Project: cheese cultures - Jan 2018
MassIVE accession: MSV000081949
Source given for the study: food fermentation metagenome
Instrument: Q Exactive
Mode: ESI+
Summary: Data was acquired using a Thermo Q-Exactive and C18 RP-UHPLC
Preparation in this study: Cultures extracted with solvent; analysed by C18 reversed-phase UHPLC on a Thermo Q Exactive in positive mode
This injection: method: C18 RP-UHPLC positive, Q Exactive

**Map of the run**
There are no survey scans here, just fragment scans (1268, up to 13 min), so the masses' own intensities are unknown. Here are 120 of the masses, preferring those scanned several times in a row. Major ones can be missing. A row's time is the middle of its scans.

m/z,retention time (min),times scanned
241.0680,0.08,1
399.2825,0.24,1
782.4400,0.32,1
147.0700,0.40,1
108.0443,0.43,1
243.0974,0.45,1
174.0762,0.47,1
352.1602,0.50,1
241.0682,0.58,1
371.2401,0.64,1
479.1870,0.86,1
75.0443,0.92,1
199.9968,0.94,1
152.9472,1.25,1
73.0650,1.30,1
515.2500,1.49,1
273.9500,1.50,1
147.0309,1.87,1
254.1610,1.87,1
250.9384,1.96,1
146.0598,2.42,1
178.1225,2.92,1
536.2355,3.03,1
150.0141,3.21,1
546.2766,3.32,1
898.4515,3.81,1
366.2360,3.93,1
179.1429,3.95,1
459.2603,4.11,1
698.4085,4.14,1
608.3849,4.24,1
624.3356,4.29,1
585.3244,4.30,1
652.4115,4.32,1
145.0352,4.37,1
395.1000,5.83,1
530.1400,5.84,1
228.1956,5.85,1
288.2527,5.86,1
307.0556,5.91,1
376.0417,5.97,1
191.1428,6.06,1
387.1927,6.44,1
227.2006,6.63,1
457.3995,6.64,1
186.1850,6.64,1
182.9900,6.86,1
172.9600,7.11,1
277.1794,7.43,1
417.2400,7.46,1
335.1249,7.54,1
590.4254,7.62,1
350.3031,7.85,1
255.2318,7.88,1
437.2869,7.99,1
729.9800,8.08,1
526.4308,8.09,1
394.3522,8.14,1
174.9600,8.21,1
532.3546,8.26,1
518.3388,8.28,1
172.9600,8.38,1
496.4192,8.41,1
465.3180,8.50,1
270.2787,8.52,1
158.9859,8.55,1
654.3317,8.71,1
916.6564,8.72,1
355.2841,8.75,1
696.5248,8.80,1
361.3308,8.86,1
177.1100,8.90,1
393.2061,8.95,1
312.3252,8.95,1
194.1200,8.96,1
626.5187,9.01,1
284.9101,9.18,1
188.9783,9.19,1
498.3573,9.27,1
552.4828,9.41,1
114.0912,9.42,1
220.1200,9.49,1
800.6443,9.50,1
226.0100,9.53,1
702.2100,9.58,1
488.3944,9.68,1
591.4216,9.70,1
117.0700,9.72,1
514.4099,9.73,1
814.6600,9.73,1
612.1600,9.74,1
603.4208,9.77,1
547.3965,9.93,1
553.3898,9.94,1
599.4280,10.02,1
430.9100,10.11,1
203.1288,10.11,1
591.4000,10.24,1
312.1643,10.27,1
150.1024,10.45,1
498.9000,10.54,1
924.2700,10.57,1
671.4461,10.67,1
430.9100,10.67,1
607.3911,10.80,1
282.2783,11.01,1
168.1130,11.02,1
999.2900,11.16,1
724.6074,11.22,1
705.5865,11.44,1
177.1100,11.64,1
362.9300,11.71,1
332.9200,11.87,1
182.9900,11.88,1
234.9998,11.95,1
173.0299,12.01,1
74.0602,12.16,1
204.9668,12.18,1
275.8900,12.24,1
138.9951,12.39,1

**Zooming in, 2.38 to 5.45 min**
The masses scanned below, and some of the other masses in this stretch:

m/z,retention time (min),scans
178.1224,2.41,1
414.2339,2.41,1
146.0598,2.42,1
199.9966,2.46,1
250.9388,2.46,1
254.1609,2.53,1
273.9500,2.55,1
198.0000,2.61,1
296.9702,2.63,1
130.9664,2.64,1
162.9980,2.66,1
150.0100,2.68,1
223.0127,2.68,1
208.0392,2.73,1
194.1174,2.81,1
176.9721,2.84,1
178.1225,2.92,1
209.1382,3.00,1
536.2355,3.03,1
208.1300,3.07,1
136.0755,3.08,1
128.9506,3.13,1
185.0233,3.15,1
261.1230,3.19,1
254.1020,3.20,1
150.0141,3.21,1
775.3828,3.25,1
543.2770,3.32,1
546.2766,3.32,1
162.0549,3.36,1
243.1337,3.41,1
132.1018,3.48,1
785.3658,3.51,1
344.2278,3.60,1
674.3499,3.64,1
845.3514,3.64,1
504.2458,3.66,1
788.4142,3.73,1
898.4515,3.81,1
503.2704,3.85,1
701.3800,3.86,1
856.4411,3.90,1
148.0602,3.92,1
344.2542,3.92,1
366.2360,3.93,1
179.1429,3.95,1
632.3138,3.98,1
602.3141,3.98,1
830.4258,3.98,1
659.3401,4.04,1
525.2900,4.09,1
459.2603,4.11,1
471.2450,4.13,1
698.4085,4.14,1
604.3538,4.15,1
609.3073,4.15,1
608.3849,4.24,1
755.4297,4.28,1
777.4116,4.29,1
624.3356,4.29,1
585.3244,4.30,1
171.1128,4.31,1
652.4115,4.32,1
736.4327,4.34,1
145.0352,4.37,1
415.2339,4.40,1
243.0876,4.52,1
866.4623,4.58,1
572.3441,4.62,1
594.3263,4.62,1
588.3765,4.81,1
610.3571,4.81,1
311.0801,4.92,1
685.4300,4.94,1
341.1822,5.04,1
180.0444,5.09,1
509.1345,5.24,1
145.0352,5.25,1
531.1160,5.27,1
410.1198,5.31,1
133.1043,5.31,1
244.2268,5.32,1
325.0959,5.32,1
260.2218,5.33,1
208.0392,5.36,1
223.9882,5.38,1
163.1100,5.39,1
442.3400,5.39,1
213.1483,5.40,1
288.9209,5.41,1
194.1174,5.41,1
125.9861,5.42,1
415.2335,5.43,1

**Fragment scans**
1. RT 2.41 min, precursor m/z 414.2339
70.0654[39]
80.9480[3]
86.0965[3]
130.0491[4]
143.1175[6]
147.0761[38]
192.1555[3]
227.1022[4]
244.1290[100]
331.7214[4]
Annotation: Likely formula C18H31N5O6 ([M+H]+, ion C18H32N5O6+). Class: Polypeptides.
Peak assignments:
- 244.1290: C10H18N3O4+
- 147.0761: C5H11N2O3+
- 143.1175: C7H15N2O+
- 70.0654: C4H8N+
Chance of each structure for C18H31N5O6 [M+H]+:
- CC(C)CC(NC(=O)CN)C(=O)N1CCCC1C(=O)NC(CCC(N)=O)C(=O)O (in silico) (0.06)
- CCC(C)C(NC(=O)CN)C(=O)N1CCCC1C(=O)NC(CCC(N)=O)C(=O)O (in silico) (0.05)
- something else (0.89)

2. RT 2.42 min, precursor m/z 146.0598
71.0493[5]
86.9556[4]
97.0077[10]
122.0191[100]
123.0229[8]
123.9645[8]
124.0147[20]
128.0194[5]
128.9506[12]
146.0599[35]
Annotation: Best ion formula, uncertain: C9H8NO+. Possibly formed in the source. Much of the strong signal is not assigned to this ion.

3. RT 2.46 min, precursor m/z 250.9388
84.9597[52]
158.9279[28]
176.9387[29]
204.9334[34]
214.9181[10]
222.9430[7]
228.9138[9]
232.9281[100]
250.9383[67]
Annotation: Likely inorganic or metal-containing ion.

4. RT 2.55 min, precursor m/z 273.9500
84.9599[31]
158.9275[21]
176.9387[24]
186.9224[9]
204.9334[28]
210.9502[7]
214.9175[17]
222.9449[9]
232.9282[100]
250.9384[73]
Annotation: Likely inorganic or metal-containing ion.

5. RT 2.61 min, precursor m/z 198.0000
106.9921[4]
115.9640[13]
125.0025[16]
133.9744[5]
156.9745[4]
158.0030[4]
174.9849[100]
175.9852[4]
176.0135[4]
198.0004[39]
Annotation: Likely inorganic or metal-containing ion. This scan alone may not settle the call.

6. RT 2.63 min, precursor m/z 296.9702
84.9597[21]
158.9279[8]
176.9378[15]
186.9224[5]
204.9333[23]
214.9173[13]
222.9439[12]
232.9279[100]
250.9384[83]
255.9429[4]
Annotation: Likely inorganic or metal-containing ion.

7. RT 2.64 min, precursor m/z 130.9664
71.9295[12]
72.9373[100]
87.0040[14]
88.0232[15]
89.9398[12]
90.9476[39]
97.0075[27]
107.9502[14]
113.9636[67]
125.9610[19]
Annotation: Likely inorganic or metal-containing ion.

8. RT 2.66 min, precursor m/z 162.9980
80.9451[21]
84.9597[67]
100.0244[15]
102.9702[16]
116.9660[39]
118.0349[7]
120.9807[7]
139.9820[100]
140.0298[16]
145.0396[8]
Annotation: Likely inorganic or metal-containing ion. This scan alone may not settle the call.

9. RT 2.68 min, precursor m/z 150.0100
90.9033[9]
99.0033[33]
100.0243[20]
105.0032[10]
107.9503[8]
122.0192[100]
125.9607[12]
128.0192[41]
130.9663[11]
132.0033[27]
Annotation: Likely inorganic or metal-containing ion. This scan alone may not settle the call.

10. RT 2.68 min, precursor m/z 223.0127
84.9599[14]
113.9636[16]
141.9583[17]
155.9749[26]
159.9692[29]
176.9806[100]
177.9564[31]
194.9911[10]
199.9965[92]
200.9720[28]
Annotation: Likely inorganic or metal-containing ion.

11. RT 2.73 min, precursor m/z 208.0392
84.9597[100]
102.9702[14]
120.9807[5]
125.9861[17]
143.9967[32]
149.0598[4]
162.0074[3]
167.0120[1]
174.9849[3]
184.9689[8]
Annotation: Probably not a sample metabolite as such: calcium adduct ion, CaC7H10N3O2+.

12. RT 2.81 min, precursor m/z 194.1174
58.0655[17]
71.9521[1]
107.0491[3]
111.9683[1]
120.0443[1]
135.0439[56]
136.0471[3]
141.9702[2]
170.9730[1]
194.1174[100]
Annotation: Likely formula C11H16NO2 ([M]+, ion C11H16NO2+).
Peak assignments:
- 194.1174: precursor
- 135.0439: C8H7O2+
- 107.0491: C7H7O+
- 58.0655: C3H8N+
Chance of each structure for C11H16NO2 [M]+:
- (4-carboxyphenyl)methyl-trimethylazanium, C[N+](C)(C)Cc1ccc(C(=O)O)cc1 (0.57)
- (3-carboxyphenyl)methyl-trimethylazanium, C[N+](C)(C)Cc1cccc(C(=O)O)c1 (0.06)
- something else (0.37)

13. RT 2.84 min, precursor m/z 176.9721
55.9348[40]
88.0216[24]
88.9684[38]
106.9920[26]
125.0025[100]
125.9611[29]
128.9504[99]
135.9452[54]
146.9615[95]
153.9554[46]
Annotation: Likely inorganic or metal-containing ion.

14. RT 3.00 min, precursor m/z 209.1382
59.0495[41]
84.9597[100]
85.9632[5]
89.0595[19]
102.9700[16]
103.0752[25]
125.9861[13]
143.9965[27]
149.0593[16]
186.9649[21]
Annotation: Ion formula C9H21O5+; adduct and structure open. Much of the strong signal is not assigned to this ion.

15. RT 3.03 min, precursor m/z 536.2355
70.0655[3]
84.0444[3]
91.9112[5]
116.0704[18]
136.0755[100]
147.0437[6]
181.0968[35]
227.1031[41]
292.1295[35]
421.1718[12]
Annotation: Likely formula C24H33N5O9 ([M+H]+, ion C24H34N5O9+).
Peak assignments:
- 421.1718: C19H25N4O7+
- 292.1295: C14H18N3O4+
- 227.1031: C10H15N2O4+
- 181.0968: C9H13N2O2+
- 147.0437: C9H7O2+
- 136.0755: C8H10NO+
- 116.0704: C5H10NO2+
Chance of each structure for C24H33N5O9 [M+H]+:
- NC(=O)CCC(NC(=O)C(N)Cc1ccc(O)cc1)C(=O)NC(CCC(=O)O)C(=O)N1CCCC1C(=O)O (in silico) (0.23)
- something else (0.77)

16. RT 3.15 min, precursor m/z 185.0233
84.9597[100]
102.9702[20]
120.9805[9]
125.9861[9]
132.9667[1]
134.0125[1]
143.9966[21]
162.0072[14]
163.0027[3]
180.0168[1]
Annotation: Probably not a sample metabolite as such: calcium adduct ion, CaC5H9N2O3+.

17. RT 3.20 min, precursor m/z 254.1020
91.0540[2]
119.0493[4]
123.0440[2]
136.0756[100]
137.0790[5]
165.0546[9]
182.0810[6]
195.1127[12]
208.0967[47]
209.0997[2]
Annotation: Best ion formula, uncertain: C12H16NO5+. This ion alone may not settle the call.
Peak assignments:
- 208.0967: C11H14NO3+
- 182.0810: C9H12NO3+
- 165.0546: C9H9O3+
- 136.0756: C8H10NO+

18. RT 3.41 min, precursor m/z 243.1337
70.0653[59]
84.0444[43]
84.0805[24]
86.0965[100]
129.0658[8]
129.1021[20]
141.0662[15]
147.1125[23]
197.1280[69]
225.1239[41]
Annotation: Likely formula C11H18N2O4 ([M+H]+, ion C11H19N2O4+). Class: Carboxylic acids and derivatives.
Peak assignments:
- 225.1239: C11H17N2O3+
- 197.1280: C10H17N2O2+
- 147.1125: C6H15N2O2+
- 141.0662: C6H9N2O2+
- 129.1021: C6H13N2O+
- 129.0658: C5H9N2O2+
- 86.0965: C5H12N+
- 84.0805: C5H10N+
- 84.0444: C4H6NO+
- 70.0653: C4H8N+
Chance of each structure for C11H18N2O4 [M+H]+:
- CC(C)CC1NC(=O)C(CCC(=O)O)NC1=O (0.18)
- something else (0.82)

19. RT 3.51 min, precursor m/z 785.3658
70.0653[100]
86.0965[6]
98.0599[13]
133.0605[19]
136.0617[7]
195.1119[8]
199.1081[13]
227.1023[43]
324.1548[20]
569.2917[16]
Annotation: Likely formula C33H52N8O14 ([M+H]+, ion C33H53N8O14+). Class: Polypeptides.
Peak assignments:
- 324.1548: C15H22N3O5+
- 227.1023: C10H15N2O4+
- 199.1081: C9H15N2O3+
- 195.1119: C10H15N2O2+
- 136.0617: C5H6N5+
- 133.0605: C4H9N2O3+
- 98.0599: C5H8NO+
- 86.0965: C5H12N+
- 70.0653: C4H8N+
Chance of each structure for C33H52N8O14 [M+H]+:
- CC(C)CC(NC(=O)C(CCC(=O)O)NC(=O)C1CCCN1C(=O)C1CCCN1C(=O)C(CO)NC(=O)C(N)CCC(=O)O)C(=O)NC(CC(N)=O)C(=O)O (in silico) (0.10)
- CCC(C)C(NC(=O)C(CCC(=O)O)NC(=O)C1CCCN1C(=O)C1CCCN1C(=O)C(CO)NC(=O)C(N)CCC(=O)O)C(=O)NC(CC(N)=O)C(=O)O (in silico) (0.04)
- something else (0.86)

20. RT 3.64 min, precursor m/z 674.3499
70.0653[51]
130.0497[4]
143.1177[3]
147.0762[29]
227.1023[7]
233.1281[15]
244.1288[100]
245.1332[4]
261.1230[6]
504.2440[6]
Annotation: Tentatively CC(N)C(=O)NC(C(=O)N1CCCC1C(=O)NC(Cc1ccc(O)cc1)C(=O)N1CCCC1C(=O)NC(CCC(N)=O)C(=O)O)C(C)C or a related isomer (C32H47N7O9, [M+H]+). Class: Carboxylic acids and derivatives.
Peak assignments:
- 504.2440: C24H34N5O7+
- 261.1230: C14H17N2O3+
- 244.1288: C10H18N3O4+
- 233.1281: C13H17N2O2+
- 227.1023: C10H15N2O4+
- 147.0762: C5H11N2O3+
- 130.0497: C5H8NO3+
- 70.0653: C4H8N+

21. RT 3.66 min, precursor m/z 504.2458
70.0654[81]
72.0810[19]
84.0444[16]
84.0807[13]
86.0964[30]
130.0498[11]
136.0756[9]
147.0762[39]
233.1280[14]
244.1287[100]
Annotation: Likely formula C24H33N5O7 ([M+H]+, ion C24H34N5O7+). Class: Polypeptides.
Peak assignments:
- 244.1287: C10H18N3O4+
- 233.1280: C13H17N2O2+
- 147.0762: C5H11N2O3+
- 136.0756: C8H10NO+
- 130.0498: C5H8NO3+
- 86.0964: C5H12N+
- 84.0807: C5H10N+
- 84.0444: C4H6NO+
- 72.0810: C4H10N+
- 70.0654: C4H8N+
Chance of each structure for C24H33N5O7 [M+H]+:
- NC(=O)CCC(NC(=O)C1CCCN1C(=O)C(Cc1ccc(O)cc1)NC(=O)C1CCCN1)C(=O)O (in silico) (0.23)
- something else (0.77)

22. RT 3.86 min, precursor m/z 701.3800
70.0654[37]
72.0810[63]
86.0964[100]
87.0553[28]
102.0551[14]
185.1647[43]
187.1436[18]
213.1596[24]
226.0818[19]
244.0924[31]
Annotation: Likely formula C30H52N8O11 ([M+H]+, ion C30H53N8O11+). Class: Carboxylic acids and derivatives.
Peak assignments:
- 244.0924: C9H14N3O5+
- 226.0818: C9H12N3O4+
- 213.1596: C11H21N2O2+
- 187.1436: C9H19N2O2+
- 185.1647: C10H21N2O+
- 102.0551: C4H8NO2+
- 87.0553: C3H7N2O+
- 86.0964: C5H12N+
- 72.0810: C4H10N+
- 70.0654: C4H8N+

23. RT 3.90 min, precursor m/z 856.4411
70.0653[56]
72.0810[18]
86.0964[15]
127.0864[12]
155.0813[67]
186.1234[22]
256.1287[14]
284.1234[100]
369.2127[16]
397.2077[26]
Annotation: Likely formula C37H61N9O14 ([M+H]+, ion C37H62N9O14+). Class: Carboxylic acids and derivatives.
Peak assignments:
- 284.1234: C12H18N3O5+
- 256.1287: C11H18N3O4+
- 186.1234: C8H16N3O2+
- 155.0813: C7H11N2O2+
- 127.0864: C6H11N2O+
- 86.0964: C5H12N+
- 72.0810: C4H10N+
- 70.0653: C4H8N+

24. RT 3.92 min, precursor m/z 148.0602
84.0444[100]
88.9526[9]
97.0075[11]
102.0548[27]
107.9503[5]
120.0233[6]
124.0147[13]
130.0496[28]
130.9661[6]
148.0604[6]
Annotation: Best ion formula, uncertain: C5H10NO4+. This spectrum alone may not be enough to confirm it.
Peak assignments:
- 148.0604: precursor
- 130.0496: C5H8NO3+
- 102.0548: C4H8NO2+
- 84.0444: C4H6NO+
Chance of each structure for C5H9NO4 [M+H]+:
- glutamic acid, NC(CCC(=O)O)C(=O)O (0.34)
- something else (0.66)

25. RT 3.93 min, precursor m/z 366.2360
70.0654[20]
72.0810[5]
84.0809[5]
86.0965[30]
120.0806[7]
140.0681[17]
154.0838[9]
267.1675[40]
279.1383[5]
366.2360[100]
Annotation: Likely formula C17H33N3O4 ([M+Na]+, ion C17H33N3NaO4+).
Peak assignments:
- 366.2360: precursor
- 267.1675: C12H24N2NaO3+
- 154.0838: C6H13NNaO2+
- 140.0681: C5H11NNaO2+
- 120.0806: C8H10N+
- 86.0965: C5H12N+
- 84.0809: C5H10N+
- 72.0810: C4H10N+
- 70.0654: C4H8N+

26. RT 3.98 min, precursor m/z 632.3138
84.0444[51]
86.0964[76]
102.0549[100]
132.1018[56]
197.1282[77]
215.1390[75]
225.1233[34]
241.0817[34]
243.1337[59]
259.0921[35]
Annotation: Likely formula C27H45N5O12 ([M+H]+, ion C27H46N5O12+). Class: Carboxylic acids and derivatives.
Peak assignments:
- 259.0921: C10H15N2O6+
- 243.1337: C11H19N2O4+
- 241.0817: C10H13N2O5+
- 225.1233: C11H17N2O3+
- 215.1390: C10H19N2O3+
- 197.1282: C10H17N2O2+
- 132.1018: C6H14NO2+
- 102.0549: C4H8NO2+
- 86.0964: C5H12N+
- 84.0444: C4H6NO+

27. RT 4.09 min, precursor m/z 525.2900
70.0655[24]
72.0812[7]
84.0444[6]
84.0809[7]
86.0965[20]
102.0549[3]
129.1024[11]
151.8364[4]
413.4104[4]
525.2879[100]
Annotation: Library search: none. Formula: undetermined. Low-mass fragments fit 129.1024 C6H13N2O+, 102.0549 C4H8NO2+, 86.0965 C5H12N+, 84.0809 C5H10N+, 84.0444 C4H6NO+, 72.0812 C4H10N+, 70.0655 C4H8N+. Commonly read as 86.0965 (leucine or isoleucine immonium), 84.0809 (lysine or pipecolate immonium), 84.0444 (glutamate or glutamine fragment), though other structures fit.

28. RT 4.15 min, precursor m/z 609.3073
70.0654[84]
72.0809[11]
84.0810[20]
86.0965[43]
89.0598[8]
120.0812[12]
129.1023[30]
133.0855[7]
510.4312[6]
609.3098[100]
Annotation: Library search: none. Formula candidates: C23H49N2O16+, score 0.12. Low-mass fragments fit 129.1023 C6H13N2O+, 120.0812 C8H10N+, 89.0598 C4H9O2+, 86.0965 C5H12N+, 84.0810 C5H10N+, 72.0809 C4H10N+, 70.0654 C4H8N+. Commonly read as 86.0965 (leucine or isoleucine immonium), 84.0810 (lysine or pipecolate immonium), 70.0654 (proline immonium), though other structures fit.

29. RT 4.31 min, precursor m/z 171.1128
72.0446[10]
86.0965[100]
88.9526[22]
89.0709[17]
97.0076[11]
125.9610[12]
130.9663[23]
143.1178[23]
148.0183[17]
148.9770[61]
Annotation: Best ion formula, uncertain: C8H15N2O2+. This spectrum alone may not be enough to confirm it.
Peak assignments:
- 143.1178: C7H15N2O+
- 89.0709: C3H9N2O+
- 86.0965: C5H12N+
- 72.0446: C3H6NO+

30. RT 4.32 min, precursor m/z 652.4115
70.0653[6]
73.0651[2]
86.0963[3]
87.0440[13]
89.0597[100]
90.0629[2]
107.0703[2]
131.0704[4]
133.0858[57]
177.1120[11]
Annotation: Best ion formula, uncertain: C28H62NO15+. Class: Organooxygen compounds.
Peak assignments:
- 177.1120: C8H17O4+
- 133.0858: C6H13O3+
- 131.0704: C6H11O3+
- 89.0597: C4H9O2+
- 87.0440: C4H7O2+

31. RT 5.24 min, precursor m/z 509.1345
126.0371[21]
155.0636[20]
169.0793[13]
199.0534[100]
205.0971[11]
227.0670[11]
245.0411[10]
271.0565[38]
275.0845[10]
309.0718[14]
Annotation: Likely formula C22H28N4O4S3 ([M+H]+, ion C22H29N4O4S3+).
Peak assignments:
- 309.0718: C14H17N2O2S2+
- 227.0670: C10H15N2S2+
- 205.0971: C11H13N2O2+
- 169.0793: C8H13N2S+
- 155.0636: C7H11N2S+
- 126.0371: C6H8NS+

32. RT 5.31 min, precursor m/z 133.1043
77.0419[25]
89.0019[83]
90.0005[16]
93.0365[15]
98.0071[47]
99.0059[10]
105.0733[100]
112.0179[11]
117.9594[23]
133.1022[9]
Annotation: Best ion formula, uncertain: C7H17S+. This spectrum alone may not be enough to confirm it. Much of the strong signal is not assigned to this ion.

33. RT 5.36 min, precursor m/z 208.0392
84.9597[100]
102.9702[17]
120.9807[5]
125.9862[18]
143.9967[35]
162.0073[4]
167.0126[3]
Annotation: Probably not a sample metabolite as such: calcium adduct ion, CaC7H10N3O2+.

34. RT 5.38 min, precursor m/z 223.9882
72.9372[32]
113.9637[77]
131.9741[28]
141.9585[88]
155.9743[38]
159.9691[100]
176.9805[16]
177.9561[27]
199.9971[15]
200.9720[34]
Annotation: Likely inorganic or metal-containing ion.

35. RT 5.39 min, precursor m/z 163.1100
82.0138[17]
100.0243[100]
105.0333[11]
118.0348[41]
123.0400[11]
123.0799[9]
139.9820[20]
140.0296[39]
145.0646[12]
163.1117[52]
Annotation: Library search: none. Formula: undetermined.

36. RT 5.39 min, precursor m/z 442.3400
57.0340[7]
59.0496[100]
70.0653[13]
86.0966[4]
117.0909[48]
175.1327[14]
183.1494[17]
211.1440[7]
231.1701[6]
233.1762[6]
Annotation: Likely PPG (7), CC(O)COC(C)COC(C)COC(C)COC(C)COC(C)COC(C)CO (C21H44O8, [M+NH4]+). Class: Organooxygen compounds.
Peak assignments:
- 175.1327: C9H19O3+
- 117.0909: C6H13O2+
- 59.0496: C3H7O+
- 57.0340: C3H5O+
Chance of each structure for C21H44O8 [M+NH4]+:
- PPG (7), CC(O)COC(C)COC(C)COC(C)COC(C)COC(C)COC(C)CO (0.83)
- CC(O)COCC(C)OCC(C)OCC(C)OCC(C)OCC(C)OCC(C)O (0.03)
- something else (0.14)

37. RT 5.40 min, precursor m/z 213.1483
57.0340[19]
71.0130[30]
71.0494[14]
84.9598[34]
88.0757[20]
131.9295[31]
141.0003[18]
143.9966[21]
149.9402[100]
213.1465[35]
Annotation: Ion formula C12H21O3+; adduct and structure open. This scan alone may not settle the call. Much of the strong signal is not assigned to this ion.

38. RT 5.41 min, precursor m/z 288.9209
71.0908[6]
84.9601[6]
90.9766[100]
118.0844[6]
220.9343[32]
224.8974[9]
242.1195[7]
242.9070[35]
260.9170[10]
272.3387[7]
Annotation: Likely inorganic or metal-containing ion. This scan alone may not settle the call.

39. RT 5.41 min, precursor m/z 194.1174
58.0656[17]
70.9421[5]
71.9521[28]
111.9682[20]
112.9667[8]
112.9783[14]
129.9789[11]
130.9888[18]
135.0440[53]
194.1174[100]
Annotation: Likely formula C11H16NO2 ([M]+, ion C11H16NO2+).

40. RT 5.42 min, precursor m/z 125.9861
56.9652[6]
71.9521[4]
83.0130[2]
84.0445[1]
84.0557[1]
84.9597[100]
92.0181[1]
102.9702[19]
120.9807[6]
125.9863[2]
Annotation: Probably not a sample metabolite as such: calcium adduct ion, CaC3H4NO2+.

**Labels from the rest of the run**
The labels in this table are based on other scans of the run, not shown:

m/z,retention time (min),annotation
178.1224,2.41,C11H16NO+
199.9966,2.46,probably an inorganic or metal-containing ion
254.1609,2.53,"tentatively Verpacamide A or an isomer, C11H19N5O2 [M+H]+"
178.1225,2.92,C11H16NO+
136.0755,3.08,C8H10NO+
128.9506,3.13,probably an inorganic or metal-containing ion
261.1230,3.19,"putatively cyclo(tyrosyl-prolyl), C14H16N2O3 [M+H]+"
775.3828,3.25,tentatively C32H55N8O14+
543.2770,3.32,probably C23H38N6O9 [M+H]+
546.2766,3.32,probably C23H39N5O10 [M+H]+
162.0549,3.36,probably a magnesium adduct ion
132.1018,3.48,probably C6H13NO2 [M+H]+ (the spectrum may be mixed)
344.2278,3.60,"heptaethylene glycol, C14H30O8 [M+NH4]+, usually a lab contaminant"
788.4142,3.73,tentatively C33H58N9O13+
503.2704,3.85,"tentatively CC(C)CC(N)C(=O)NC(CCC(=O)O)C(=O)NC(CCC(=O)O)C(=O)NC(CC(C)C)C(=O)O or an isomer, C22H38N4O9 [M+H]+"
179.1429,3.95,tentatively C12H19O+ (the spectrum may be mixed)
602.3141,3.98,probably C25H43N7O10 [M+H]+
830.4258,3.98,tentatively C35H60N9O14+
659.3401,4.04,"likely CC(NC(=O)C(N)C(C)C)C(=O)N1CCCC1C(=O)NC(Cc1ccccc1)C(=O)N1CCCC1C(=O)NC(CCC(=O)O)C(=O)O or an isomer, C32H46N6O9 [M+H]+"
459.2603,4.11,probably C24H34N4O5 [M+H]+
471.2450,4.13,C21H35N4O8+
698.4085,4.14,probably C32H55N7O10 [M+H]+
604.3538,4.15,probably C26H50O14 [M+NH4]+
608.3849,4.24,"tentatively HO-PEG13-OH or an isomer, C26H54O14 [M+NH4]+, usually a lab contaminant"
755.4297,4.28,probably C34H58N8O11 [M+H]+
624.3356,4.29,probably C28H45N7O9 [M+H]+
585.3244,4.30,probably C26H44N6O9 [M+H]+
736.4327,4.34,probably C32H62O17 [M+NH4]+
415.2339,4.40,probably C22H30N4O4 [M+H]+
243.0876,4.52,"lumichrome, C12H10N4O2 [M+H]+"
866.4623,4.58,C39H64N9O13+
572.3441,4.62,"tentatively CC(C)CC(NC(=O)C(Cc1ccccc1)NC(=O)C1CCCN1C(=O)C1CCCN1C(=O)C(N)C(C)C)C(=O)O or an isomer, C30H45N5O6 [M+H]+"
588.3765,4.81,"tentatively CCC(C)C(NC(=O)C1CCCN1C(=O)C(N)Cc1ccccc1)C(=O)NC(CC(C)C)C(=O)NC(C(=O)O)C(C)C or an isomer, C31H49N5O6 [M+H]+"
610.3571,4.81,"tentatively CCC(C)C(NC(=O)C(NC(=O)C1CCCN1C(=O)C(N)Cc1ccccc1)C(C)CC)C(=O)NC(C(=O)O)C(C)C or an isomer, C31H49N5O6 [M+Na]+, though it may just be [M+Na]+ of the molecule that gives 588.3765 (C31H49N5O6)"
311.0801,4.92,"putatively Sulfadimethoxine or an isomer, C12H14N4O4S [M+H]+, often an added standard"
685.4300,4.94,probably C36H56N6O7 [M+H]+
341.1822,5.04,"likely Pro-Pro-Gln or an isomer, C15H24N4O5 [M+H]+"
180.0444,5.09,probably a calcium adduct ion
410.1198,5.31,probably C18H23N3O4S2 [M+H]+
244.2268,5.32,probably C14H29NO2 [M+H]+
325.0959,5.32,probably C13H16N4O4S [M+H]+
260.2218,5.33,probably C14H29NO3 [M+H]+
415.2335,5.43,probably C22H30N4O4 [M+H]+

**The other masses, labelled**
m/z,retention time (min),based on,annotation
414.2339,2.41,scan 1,probably C18H31N5O6 [M+H]+
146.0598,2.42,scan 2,tentatively C9H8NO+ (the spectrum may be mixed)
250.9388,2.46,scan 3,probably an inorganic or metal-containing ion
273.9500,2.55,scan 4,probably an inorganic or metal-containing ion
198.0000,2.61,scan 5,probably an inorganic or metal-containing ion
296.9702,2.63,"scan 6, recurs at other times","probably an inorganic or metal-containing ion (perhaps background, or a peak's tail)"
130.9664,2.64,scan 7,probably an inorganic or metal-containing ion
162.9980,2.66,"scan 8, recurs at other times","probably an inorganic or metal-containing ion (perhaps background, or a peak's tail)"
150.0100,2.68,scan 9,probably an inorganic or metal-containing ion
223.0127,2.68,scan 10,probably an inorganic or metal-containing ion
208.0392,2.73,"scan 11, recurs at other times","probably a calcium adduct ion (perhaps background, or a peak's tail)"
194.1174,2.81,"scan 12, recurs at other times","probably C11H16NO2 [M]+ (perhaps background, or a peak's tail)"
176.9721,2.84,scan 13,probably an inorganic or metal-containing ion
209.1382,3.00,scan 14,probably C9H21O5+ (the spectrum may be mixed)
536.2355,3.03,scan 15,probably C24H33N5O9 [M+H]+
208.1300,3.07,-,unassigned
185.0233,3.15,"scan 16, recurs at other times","probably a calcium adduct ion (perhaps background, or a peak's tail)"
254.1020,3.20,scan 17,tentatively C12H16NO5+
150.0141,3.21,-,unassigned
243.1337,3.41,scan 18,probably C11H18N2O4 [M+H]+
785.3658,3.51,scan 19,probably C33H52N8O14 [M+H]+
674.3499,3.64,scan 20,"tentatively CC(N)C(=O)NC(C(=O)N1CCCC1C(=O)NC(Cc1ccc(O)cc1)C(=O)N1CCCC1C(=O)NC(CCC(N)=O)C(=O)O)C(C)C or an isomer, C32H47N7O9 [M+H]+"
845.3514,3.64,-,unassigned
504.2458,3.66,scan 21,probably C24H33N5O7 [M+H]+
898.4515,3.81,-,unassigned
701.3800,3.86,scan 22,probably C30H52N8O11 [M+H]+
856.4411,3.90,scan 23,probably C37H61N9O14 [M+H]+
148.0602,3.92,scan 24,tentatively C5H10NO4+
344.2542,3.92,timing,probably [M+H]+ of the molecule that gives 366.2360 (C17H33N3O4)
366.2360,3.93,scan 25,probably C17H33N3O4 [M+Na]+
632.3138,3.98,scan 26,probably C27H45N5O12 [M+H]+
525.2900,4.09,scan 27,unassigned
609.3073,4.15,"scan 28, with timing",probably [M+Na]+ of the molecule that gives 604.3538 (C26H50O14)
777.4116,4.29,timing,probably [M+Na]+ of the molecule that gives 755.4297 (C34H58N8O11)
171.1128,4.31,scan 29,tentatively C8H15N2O2+
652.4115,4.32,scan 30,tentatively C28H62NO15+
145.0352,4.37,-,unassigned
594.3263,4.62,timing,probably [M+Na]+ of the molecule that gives 572.3441 (C30H45N5O6)
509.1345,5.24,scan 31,probably C22H28N4O4S3 [M+H]+
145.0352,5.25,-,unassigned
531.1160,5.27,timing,probably [M+Na]+ of the molecule that gives 509.1345 (C22H28N4O4S3)
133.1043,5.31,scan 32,tentatively C7H17S+ (the spectrum may be mixed)
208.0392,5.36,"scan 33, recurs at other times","probably a calcium adduct ion (perhaps background, or a peak's tail)"
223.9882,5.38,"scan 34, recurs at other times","probably an inorganic or metal-containing ion (perhaps background, or a peak's tail)"
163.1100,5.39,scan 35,unassigned
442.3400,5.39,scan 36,"likely PPG (7), C21H44O8 [M+NH4]+, usually a lab contaminant"
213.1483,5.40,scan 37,probably C12H21O3+ (the spectrum may be mixed)
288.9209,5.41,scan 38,probably an inorganic or metal-containing ion
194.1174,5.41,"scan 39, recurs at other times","probably C11H16NO2 [M]+ (perhaps background, or a peak's tail)"
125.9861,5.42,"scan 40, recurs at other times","probably a calcium adduct ion (perhaps background, or a peak's tail)"

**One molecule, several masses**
- At 3.93 min, 2 masses probably come from one molecule, C17H33N3O4: 366.2360 [M+Na]+ and 344.2542 [M+H]+.
- At 4.15 min, 2 masses probably come from one molecule, C26H50O14: 604.3538 [M+NH4]+ and 609.3073 [M+Na]+.
- At 4.28 min, 2 masses probably come from one molecule, C34H58N8O11: 755.4297 [M+H]+ and 777.4116 [M+Na]+.
- At 4.62 min, 2 masses probably come from one molecule, tentatively CC(C)CC(NC(=O)C(Cc1ccccc1)NC(=O)C1CCCN1C(=O)C1CCCN1C(=O)C(N)C(C)C)C(=O)O or an isomer (C30H45N5O6): 572.3441 [M+H]+ and 594.3263 [M+Na]+.
- At 5.24 min, 2 masses probably come from one molecule, C22H28N4O4S3: 509.1345 [M+H]+ and 531.1160 [M+Na]+.